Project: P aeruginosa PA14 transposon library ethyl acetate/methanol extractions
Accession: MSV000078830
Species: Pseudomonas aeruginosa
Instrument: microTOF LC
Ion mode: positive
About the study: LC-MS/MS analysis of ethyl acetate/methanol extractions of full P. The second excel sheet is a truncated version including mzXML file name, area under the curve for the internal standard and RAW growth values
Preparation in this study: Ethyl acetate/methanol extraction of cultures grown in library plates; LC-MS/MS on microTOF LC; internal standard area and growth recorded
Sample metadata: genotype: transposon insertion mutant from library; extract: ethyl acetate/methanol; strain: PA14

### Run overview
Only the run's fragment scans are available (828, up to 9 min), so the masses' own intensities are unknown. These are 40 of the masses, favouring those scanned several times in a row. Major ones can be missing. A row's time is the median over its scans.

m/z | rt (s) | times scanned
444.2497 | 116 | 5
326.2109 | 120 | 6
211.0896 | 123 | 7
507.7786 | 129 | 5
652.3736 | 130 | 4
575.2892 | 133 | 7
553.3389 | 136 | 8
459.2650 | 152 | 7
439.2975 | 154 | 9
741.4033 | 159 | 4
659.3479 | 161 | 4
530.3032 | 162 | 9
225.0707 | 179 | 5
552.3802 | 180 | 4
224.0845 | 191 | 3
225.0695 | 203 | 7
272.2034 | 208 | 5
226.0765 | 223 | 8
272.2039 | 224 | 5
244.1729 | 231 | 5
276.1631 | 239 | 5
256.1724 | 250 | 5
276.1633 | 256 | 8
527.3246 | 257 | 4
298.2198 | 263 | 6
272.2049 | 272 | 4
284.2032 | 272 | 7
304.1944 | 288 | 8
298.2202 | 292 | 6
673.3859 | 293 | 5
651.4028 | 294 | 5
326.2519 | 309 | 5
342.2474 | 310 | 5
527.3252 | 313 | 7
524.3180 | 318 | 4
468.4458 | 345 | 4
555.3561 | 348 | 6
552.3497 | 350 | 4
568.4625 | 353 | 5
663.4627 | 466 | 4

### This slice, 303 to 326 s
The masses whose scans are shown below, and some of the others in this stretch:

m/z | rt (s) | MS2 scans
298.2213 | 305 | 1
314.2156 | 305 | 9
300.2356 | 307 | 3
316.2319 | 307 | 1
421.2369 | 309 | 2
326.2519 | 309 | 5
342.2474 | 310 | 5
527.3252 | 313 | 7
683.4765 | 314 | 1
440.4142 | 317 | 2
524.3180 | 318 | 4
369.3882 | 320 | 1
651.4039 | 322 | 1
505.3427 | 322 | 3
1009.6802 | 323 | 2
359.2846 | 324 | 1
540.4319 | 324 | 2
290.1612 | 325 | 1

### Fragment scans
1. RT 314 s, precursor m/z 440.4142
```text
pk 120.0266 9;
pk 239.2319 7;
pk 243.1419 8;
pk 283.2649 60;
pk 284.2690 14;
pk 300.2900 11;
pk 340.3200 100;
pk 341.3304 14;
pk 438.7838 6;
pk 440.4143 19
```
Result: C27H54NO3+; most likely C27H53NO3 as [M+H]+. No structure assigned. Estimated probability 0.84.
Peak assignments: 283.2649 C18H35O2+; 300.2900 C18H38NO2+; 340.3200 C21H42NO2+; 440.4143 precursor
Ranked candidates for C27H53NO3 [M+H]+: CCCCCCCCCCCCCCCC(=O)OCCN1C(C)(C)CC(O)CC1(C)C (in silico): 0.22; none of these: 0.78

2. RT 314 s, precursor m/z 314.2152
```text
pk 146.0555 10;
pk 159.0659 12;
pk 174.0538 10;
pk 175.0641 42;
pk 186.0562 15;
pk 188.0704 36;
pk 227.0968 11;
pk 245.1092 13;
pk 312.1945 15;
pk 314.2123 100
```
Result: Ion formula probably C20H28NO2+. This scan alone may not settle the call. Estimated probability 0.77.
Peak assignments: 174.0538 C10H8NO2+; 186.0562 C11H8NO2+; 188.0704 C11H10NO2+; 314.2123 precursor
Ranked candidates for C20H27NO2 [M+H]+: 1-hydroxy-2-[(Z)-undec-4-enyl]quinolin-4-one, CCCCCCC=CCCCc1cc(=O)c2ccccc2n1O: 0.10; none of these: 0.90

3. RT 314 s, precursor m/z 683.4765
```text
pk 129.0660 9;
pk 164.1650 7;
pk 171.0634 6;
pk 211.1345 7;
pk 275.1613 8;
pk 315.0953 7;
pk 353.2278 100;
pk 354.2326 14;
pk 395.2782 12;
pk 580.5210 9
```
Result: Ion formula probably C44H63N2O4+. This ion alone may not settle the call. Estimated probability 0.67.
Peak assignments: 129.0660 C5H9N2O2+; 171.0634 C8H11O4+; 211.1345 C12H19O3+; 275.1613 C17H23O3+; 353.2278 C27H29+

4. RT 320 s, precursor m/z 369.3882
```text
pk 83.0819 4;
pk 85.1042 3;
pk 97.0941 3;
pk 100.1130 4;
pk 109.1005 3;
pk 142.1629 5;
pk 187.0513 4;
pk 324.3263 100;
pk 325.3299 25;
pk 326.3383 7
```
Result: Ion formula probably C23H49N2O+. Estimated probability 0.80.
Peak assignments: 100.1130 C6H14N+; 324.3263 C21H42NO+ (loss of C2H7N); 326.3383 C21H44NO+ (loss of C2H5N)
Ranked candidates for C23H48N2O [M+H]+: Stearamidopropyl dimethylamine, CCCCCCCCCCCCCCCCCC(=O)NCCCN(C)C: 0.30; N-[3-(dimethylamino)propyl]-16-methylheptadecanamide, CC(C)CCCCCCCCCCCCCCC(=O)NCCCN(C)C: 0.16; N-[1-(dimethylamino)propan-2-yl]octadecanamide, CCCCCCCCCCCCCCCCCC(=O)NC(C)CN(C)C: 0.03; none of these: 0.51

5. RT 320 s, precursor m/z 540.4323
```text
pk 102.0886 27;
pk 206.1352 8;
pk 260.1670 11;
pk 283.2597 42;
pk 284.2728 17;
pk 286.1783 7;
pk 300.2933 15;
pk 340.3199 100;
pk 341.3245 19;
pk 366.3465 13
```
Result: C31H58NO6+; most likely C31H57NO6 as [M+H]+. No structure assigned. Estimated probability 0.81. Class: Fatty Acyls. This scan alone may not settle the call.
Peak assignments: 260.1670 C16H22NO2+; 286.1783 C18H24NO2+; 340.3199 C21H42NO2+
Ranked candidates for C31H57NO6 [M+H]+: CCCCCCCCCCCCCCCC(=O)OCCN1C(C)(C)CC(OC(=O)CCC(=O)O)CC1(C)C (in silico): 0.18; none of these: 0.82

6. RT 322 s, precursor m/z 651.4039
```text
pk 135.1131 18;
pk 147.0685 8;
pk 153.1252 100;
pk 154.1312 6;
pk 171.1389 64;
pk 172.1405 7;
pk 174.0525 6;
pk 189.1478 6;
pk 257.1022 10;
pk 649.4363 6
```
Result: C32H59O13+; most likely C32H58O13 as [M+H]+. No structure assigned. Some main peaks are unassigned, so the spectrum may be mixed.

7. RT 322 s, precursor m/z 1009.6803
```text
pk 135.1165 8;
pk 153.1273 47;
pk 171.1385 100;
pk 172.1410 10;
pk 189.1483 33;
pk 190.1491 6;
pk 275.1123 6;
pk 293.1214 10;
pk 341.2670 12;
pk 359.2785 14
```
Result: Ion formula probably C52H97O18+. This ion alone may not settle the call. Estimated probability 0.64.
Peak assignments: 135.1165 C10H15+; 153.1273 C10H17O+; 171.1385 C10H19O2+; 189.1483 C10H21O3+; 275.1123 C12H19O7+; 293.1214 C12H21O8+; 341.2670 C20H37O4+; 359.2785 C20H39O5+

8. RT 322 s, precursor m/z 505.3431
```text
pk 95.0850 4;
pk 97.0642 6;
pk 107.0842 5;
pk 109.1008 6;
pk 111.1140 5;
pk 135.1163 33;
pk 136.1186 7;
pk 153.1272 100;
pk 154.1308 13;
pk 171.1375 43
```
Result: Likely Rha-C10-C10, CCCCCCCC(CC(=O)O)OC(=O)CC(CCCCCCC)OC1OC(C)C(O)C(O)C1O or a close isomer (C26H48O9, [M+H]+). Estimated probability 0.80. Class: Fatty Acyls.
Peak assignments: 97.0642 C6H9O+; 107.0842 C8H11+; 109.1008 C8H13+; 135.1163 C10H15+; 153.1272 C10H17O+; 171.1375 C10H19O2+

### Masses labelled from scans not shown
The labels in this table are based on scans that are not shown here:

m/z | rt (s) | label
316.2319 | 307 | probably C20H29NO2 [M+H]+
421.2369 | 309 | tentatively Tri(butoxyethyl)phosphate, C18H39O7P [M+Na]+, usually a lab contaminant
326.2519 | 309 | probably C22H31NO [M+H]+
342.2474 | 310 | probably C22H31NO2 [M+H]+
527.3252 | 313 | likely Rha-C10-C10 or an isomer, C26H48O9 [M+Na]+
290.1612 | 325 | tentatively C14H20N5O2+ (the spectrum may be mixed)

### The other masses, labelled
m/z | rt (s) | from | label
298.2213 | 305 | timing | probably [M+H-H2O]+ of the molecule that gives 316.2319 (C20H29NO2)
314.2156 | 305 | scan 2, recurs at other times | tentatively C20H28NO2+ (perhaps background, or a peak's tail)
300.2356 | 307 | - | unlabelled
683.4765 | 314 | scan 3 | tentatively C44H63N2O4+
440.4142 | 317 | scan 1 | probably C27H53NO3 [M+H]+
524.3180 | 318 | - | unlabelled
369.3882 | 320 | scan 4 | tentatively C23H49N2O+
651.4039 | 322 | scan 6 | probably C32H58O13 [M+H]+ (the spectrum may be mixed)
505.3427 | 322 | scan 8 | likely Rha-C10-C10 or an isomer, C26H48O9 [M+H]+
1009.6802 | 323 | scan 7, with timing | probably [2M+H]+ of the molecule that gives 505.3427 (likely Rha-C10-C10 or an isomer)
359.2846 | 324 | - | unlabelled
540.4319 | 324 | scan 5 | probably C31H57NO6 [M+H]+

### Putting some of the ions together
- At 307 s, 2 masses probably come from one molecule, C20H29NO2: 316.2319 [M+H]+ and 298.2213 [M+H-H2O]+.
- At 322 s, 2 masses probably come from one molecule, likely Rha-C10-C10 or an isomer (C26H48O9): 505.3427 [M+H]+ and 1009.6802 [2M+H]+.